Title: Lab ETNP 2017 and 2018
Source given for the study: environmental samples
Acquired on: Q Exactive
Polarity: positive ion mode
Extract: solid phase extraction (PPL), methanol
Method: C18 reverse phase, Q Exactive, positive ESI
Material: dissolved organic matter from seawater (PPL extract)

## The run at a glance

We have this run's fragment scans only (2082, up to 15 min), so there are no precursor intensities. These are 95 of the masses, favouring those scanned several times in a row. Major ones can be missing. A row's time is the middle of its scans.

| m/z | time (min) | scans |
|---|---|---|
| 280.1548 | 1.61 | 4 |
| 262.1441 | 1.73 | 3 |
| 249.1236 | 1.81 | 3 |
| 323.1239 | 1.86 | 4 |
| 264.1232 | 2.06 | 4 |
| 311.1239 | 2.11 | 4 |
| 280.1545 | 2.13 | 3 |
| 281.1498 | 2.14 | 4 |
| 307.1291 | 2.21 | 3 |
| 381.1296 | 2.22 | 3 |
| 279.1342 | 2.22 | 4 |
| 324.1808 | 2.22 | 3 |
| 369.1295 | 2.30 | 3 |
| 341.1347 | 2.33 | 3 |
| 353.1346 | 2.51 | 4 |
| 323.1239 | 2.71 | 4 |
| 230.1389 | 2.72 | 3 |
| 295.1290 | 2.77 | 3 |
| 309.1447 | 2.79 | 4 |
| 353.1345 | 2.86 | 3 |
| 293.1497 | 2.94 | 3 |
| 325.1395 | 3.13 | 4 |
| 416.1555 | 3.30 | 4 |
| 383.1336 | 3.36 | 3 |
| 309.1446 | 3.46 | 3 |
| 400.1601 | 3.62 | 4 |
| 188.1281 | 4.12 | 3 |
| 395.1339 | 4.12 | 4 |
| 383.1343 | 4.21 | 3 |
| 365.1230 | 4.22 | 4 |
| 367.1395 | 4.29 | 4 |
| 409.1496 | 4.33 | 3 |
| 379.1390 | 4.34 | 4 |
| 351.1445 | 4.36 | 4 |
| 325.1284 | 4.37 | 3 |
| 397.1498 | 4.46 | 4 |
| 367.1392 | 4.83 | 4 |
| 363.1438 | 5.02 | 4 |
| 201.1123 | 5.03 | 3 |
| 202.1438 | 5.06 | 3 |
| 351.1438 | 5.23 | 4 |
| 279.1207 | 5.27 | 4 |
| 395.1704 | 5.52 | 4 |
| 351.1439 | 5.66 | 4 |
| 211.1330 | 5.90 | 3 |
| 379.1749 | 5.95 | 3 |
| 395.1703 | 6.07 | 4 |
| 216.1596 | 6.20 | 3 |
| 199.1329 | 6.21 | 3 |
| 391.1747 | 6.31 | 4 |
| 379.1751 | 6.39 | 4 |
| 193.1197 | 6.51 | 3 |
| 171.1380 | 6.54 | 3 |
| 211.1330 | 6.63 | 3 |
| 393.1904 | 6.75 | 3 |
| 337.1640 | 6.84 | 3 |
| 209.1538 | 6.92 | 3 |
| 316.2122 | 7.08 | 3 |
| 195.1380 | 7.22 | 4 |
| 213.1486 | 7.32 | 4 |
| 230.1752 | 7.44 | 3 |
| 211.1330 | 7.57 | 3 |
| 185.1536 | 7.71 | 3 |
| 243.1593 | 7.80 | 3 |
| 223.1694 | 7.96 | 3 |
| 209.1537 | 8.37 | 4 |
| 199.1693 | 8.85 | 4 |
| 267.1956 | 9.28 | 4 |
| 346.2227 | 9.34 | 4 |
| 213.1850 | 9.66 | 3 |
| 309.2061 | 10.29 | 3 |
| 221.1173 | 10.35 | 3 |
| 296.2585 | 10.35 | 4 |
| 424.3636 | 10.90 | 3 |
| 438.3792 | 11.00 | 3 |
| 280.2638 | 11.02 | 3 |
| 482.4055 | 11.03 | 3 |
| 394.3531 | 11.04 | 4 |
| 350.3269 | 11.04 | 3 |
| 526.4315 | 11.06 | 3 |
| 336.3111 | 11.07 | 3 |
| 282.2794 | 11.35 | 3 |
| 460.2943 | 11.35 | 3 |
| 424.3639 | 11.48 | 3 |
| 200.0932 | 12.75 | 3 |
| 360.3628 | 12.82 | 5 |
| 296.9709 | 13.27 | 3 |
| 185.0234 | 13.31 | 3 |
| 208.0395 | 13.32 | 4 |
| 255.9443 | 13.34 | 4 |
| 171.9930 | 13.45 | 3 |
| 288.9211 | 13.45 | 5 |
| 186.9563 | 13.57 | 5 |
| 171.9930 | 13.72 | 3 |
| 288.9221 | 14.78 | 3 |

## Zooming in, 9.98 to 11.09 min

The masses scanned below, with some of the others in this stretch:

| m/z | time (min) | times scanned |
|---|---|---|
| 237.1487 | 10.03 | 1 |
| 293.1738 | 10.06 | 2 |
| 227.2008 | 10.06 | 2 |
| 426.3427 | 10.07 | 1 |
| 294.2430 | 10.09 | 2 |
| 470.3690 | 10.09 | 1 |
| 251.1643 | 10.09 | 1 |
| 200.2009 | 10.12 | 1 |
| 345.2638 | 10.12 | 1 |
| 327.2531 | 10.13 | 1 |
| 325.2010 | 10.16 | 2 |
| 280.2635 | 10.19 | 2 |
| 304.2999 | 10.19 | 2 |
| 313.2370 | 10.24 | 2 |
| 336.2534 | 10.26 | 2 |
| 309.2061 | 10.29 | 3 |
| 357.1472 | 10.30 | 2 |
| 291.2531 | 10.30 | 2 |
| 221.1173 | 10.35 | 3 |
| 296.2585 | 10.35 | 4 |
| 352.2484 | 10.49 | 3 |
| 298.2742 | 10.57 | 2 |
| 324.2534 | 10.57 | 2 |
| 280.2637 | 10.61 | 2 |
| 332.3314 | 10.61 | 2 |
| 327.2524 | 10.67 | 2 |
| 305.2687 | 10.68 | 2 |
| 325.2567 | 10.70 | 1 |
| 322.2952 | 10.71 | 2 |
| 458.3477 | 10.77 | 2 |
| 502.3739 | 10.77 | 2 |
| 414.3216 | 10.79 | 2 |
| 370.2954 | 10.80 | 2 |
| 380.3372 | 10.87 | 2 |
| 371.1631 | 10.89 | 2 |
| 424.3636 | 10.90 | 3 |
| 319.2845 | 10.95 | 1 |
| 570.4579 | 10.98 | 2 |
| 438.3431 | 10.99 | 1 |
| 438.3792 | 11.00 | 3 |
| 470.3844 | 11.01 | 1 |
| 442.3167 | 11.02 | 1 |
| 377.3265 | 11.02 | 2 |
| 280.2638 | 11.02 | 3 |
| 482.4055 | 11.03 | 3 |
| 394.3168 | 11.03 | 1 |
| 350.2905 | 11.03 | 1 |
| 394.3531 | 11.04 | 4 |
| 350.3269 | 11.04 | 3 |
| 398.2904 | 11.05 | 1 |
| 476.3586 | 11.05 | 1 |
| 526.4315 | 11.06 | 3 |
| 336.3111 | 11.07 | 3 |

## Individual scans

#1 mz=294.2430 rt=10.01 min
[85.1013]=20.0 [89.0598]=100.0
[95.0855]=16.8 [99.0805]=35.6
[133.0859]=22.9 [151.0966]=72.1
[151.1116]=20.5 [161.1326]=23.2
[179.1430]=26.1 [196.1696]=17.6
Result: Assigned ions: 196.1696 C12H22NO+, 179.1430 C12H19O+, 161.1326 C12H17+, 151.1116 C10H15O+, 99.0805 C6H11O+, 85.1013 C6H13+. Ion formula C18H32NO2+; adduct and structure open. Estimated probability 0.91.

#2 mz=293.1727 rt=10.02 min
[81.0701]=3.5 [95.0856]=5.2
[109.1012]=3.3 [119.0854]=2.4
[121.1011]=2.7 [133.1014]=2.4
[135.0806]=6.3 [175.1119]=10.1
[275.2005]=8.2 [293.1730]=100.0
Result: C15H26NaO4+; most likely C15H26O4 as [M+Na]+. No structure assigned. Estimated probability 0.78.

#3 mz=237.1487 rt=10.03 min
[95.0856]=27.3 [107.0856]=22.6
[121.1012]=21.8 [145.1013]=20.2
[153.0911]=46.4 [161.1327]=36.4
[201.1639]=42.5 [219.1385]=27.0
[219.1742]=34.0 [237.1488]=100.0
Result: Ion formula C14H21O3+; adduct and structure open. Estimated probability 1.00.

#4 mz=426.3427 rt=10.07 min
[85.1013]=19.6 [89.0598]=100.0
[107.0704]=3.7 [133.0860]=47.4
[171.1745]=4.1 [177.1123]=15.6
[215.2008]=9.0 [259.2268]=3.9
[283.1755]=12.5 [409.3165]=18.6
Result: Neutral losses: NH3 to 409.3165. Assigned ions: 133.0860 C6H13O3+, 89.0598 C4H9O2+, 85.1013 C6H13+. [M+NH4]+ of C21H44O7; best candidate, uncertain: CCCCCCCCCOCCOCCOCCOCCOCCOCCO. Estimated probability 0.66.
Possible structures for C21H44O7 [M+NH4]+ (probability):
CCCCCCCCCOCCOCCOCCOCCOCCOCCO: 66%
not listed: 34%

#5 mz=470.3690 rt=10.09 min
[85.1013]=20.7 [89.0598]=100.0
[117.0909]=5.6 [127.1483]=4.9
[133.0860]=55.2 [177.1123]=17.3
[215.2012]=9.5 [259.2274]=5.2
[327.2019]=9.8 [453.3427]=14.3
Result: Neutral losses: NH3 to 453.3427. Assigned product ions: 177.1123 C8H17O4+, 133.0860 C6H13O3+, 89.0598 C4H9O2+, 85.1013 C6H13+. [M+NH4]+ of C23H48O8; best candidate, uncertain: CCCCCCCCCOCCOCCOCCOCCOCCOCCOCCO. Estimated probability 0.62.
Possible structures for C23H48O8 [M+NH4]+ (probability):
CCCCCCCCCOCCOCCOCCOCCOCCOCCOCCO: 62%
not listed: 38%

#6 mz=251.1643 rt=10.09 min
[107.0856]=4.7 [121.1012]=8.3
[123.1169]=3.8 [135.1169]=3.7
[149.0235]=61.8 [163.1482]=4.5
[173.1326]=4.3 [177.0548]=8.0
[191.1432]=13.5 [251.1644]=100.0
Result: Neutral losses: C2H4O2 to 191.1432. C15H23O3+; most likely C15H22O3 as [M+H]+. No structure assigned.

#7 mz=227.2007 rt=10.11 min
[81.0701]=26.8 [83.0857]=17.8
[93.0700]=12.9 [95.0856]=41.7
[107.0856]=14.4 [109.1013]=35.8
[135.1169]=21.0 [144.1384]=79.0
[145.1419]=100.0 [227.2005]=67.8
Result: C14H27O2+; most likely C14H26O2 as [M+H]+. No structure assigned.

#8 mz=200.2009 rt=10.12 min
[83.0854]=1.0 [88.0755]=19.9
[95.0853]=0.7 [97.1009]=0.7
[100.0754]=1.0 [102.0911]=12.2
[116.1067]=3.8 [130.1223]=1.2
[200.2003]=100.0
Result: Fragment formulas: 130.1223 C7H16NO+, 116.1067 C6H14NO+, 102.0911 C5H12NO+, 100.0754 C5H10NO+, 88.0755 C4H10NO+, 83.0854 C6H11+. [M+H]+ of C12H25NO; probably Dodecanamide, CCCCCCCCCCCC(N)=O or a near isomer. Estimated probability 0.82.

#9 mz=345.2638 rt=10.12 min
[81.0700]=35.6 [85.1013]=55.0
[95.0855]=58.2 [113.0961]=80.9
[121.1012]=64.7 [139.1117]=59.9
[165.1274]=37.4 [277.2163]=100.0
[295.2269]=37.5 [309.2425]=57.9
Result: Neutral losses: 2 H2O to 309.2425. A weak lead: FA 18:1;O3 methyl ester, C19H36O5, [M+H]+. Estimated probability 0.54.

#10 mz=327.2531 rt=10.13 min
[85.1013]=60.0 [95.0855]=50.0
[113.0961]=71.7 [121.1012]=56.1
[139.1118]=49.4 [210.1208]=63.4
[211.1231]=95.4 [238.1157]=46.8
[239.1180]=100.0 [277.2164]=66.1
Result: C19H35O4+; most likely C19H34O4 as [M+H]+. No structure assigned. Estimated probability 0.80.

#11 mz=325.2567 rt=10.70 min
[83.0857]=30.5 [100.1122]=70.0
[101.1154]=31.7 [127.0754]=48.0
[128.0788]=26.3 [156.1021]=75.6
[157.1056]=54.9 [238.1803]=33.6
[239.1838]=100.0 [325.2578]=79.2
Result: C19H34NO3+; most likely C19H33NO3 as [M+H]+. No structure assigned. What was isolated is the M+1 isotope of that ion. Estimated probability 0.77.

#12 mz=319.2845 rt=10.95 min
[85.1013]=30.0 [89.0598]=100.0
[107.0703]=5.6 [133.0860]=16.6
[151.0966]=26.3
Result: Formula C18H38O4, ion [M+H]+. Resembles Triethylene Glycol Monododecyl Ether (C(CCCCCCCC)CCCOCCOCCOCCO) but not peak for peak; possibly an isomer. Chain isomers are possible.

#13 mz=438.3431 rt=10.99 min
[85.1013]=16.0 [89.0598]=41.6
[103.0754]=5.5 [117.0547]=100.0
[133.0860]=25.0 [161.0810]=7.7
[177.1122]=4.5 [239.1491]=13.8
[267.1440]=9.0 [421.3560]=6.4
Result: C22H48NO7+; most likely C22H44O7 as [M+NH4]+. No structure assigned. Estimated probability 0.98.
Possible structures for C22H44O7 [M+NH4]+ (probability):
CCCCCCCCCCCOCCOCCOCCOCCOCC(=O)OC (in silico): 17%
not listed: 83%

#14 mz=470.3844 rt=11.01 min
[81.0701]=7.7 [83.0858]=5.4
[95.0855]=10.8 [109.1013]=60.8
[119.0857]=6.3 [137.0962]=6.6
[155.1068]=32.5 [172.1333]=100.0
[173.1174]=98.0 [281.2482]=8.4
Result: Ion formula C27H52NO5+; adduct and structure open. Estimated probability 0.94.

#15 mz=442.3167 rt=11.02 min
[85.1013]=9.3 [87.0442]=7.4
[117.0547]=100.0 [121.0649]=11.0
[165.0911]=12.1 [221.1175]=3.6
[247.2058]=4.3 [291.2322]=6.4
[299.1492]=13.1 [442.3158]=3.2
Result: Assigned ions: 299.1492 C15H23O6+, 165.0911 C10H13O2+, 121.0649 C8H9O+, 117.0547 C5H9O3+, 87.0442 C4H7O2+, 85.1013 C6H13+. C24H44NO6+; most likely C24H40O6 as [M+NH4]+. No structure assigned. Estimated probability 0.98.
Possible structures for C24H40O6 [M+NH4]+ (probability):
CCCCCCCCCc1ccc(OCCOCCOCCOCC(=O)OC)cc1: 43%
CCCCCCC(C)(C)c1ccc(OCCOCCOCCOCC(=O)OC)cc1 (in silico): 4%
not listed: 53%

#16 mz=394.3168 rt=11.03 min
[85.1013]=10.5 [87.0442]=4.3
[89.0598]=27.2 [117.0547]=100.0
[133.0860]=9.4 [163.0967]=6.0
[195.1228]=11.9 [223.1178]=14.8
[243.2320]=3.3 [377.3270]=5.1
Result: C20H44NO6+; most likely C20H40O6 as [M+NH4]+. No structure assigned. Estimated probability 0.99.
Possible structures for C20H40O6 [M+NH4]+ (probability):
CCCCCCCCCCCOCCOCCOCCOCC(=O)OC (in silico): 12%
not listed: 88%

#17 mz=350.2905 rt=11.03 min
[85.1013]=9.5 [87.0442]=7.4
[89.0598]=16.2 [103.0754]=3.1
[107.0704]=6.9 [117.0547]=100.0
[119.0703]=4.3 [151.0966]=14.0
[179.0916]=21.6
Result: Assigned product ions: 179.0916 C7H15O5+, 151.0966 C6H15O4+, 117.0547 C5H9O3+. C18H40NO5+; most likely C18H36O5 as [M+NH4]+. No structure assigned. Estimated probability 0.96.
Possible structures for C18H36O5 [M+NH4]+ (probability):
CCCCCCCCCCCOCCOCCOCC(=O)OC (in silico): 8%
CCCCCCCCCCCOCCOCCOCCOC=O (in silico): 4%
not listed: 88%

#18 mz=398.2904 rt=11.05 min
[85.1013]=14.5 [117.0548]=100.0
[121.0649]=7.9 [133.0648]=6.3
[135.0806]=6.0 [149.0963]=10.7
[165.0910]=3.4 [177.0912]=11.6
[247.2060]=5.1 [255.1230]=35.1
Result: Peaks explained: 255.1230 C13H19O5+, 177.0912 C11H13O2+, 117.0548 C5H9O3+, 85.1013 C6H13+. Ion formula C22H40NO5+; adduct and structure open. Estimated probability 1.00. Class: Phenol ethers.

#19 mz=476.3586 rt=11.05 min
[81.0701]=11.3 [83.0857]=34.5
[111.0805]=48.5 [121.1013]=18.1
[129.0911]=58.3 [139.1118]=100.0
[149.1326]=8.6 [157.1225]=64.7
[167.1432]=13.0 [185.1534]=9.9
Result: Fragments: 157.1225 C9H17O2+, 139.1118 C9H15O+. C25H50NO7+; most likely C25H46O7 as [M+NH4]+. No structure assigned. Estimated probability 0.99. Class: Fatty Acyls.

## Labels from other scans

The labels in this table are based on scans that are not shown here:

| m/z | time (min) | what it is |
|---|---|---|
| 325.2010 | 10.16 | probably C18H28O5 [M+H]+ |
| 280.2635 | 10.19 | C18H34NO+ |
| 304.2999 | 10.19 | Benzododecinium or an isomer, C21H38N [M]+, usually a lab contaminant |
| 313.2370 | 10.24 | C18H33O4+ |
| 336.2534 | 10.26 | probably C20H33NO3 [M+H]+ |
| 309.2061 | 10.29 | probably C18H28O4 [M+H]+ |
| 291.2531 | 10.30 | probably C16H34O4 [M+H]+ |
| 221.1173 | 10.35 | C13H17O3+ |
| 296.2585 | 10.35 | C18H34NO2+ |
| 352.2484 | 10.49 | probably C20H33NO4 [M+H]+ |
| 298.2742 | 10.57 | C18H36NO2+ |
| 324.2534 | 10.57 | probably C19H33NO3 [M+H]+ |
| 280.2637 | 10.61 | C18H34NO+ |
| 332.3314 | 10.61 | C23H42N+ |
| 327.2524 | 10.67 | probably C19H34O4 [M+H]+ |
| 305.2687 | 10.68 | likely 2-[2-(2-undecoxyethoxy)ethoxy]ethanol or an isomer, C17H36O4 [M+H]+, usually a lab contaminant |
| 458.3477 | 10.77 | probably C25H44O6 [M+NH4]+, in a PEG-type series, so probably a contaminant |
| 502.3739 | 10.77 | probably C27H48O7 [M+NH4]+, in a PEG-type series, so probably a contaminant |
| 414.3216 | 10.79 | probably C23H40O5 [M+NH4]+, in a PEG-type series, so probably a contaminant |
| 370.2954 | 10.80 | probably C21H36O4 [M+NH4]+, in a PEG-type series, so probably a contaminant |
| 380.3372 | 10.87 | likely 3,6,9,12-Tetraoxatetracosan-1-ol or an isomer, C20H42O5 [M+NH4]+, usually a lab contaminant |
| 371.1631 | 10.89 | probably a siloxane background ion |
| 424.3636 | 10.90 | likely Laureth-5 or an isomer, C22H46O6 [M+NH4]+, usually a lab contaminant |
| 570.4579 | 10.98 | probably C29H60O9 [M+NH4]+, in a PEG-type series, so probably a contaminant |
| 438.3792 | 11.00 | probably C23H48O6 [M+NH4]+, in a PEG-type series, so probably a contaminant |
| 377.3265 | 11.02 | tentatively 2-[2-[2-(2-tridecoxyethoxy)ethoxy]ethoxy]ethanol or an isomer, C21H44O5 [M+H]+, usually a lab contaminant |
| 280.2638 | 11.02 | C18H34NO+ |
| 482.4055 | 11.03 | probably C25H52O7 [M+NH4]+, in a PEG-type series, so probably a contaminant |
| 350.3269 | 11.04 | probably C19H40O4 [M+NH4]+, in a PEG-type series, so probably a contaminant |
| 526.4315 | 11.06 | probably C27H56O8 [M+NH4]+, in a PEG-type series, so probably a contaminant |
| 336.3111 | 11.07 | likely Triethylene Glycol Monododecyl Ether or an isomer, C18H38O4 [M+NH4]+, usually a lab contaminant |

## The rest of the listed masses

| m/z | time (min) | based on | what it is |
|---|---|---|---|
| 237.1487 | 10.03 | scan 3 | C14H21O3+ |
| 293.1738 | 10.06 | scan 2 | probably C15H26O4 [M+Na]+ |
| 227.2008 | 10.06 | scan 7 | probably C14H26O2 [M+H]+ |
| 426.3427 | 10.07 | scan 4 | tentatively CCCCCCCCCOCCOCCOCCOCCOCCOCCO, C21H44O7 [M+NH4]+, usually a lab contaminant |
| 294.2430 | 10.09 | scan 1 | C18H32NO2+ |
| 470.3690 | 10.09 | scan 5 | tentatively CCCCCCCCCOCCOCCOCCOCCOCCOCCOCCO, C23H48O8 [M+NH4]+, usually a lab contaminant |
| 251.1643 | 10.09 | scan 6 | probably C15H22O3 [M+H]+ |
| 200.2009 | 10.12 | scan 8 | likely Dodecanamide or an isomer, C12H25NO [M+H]+, usually a lab contaminant |
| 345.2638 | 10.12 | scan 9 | tentatively FA 18:1;O3 methyl ester, C19H36O5 [M+H]+ |
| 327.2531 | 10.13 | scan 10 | probably C19H34O4 [M+H]+ |
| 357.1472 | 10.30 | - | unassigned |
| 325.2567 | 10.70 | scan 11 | perhaps an isotope peak of C19H34NO3+ |
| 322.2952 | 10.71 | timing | probably [M+NH4]+ of the molecule that gives 305.2687 (likely 2-[2-(2-undecoxyethoxy)ethoxy]ethanol or an isomer), usually a lab contaminant |
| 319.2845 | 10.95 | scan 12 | tentatively Triethylene Glycol Monododecyl Ether or an isomer, C18H38O4 [M+H]+, usually a lab contaminant |
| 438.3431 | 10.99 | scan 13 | probably C22H44O7 [M+NH4]+ |
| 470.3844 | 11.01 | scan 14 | C27H52NO5+ |
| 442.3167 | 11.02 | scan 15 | probably C24H40O6 [M+NH4]+ |
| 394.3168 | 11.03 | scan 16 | probably C20H40O6 [M+NH4]+ |
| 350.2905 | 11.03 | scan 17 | probably C18H36O5 [M+NH4]+ |
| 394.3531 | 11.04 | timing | probably [M+NH4]+ of the molecule that gives 377.3265 (C21H44O5), usually a lab contaminant |
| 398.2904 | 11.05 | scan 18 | C22H40NO5+ |
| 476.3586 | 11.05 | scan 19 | probably C25H46O7 [M+NH4]+ |

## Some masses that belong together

- At 10.68 min, 2 masses probably come from one molecule, likely 2-[2-(2-undecoxyethoxy)ethoxy]ethanol or an isomer (C17H36O4), usually a lab contaminant: 305.2687 [M+H]+ and 322.2952 [M+NH4]+.
- At 11.02 min, 2 masses probably come from one molecule, tentatively 2-[2-[2-(2-tridecoxyethoxy)ethoxy]ethoxy]ethanol or an isomer (C21H44O5), usually a lab contaminant: 377.3265 [M+H]+ and 394.3531 [M+NH4]+.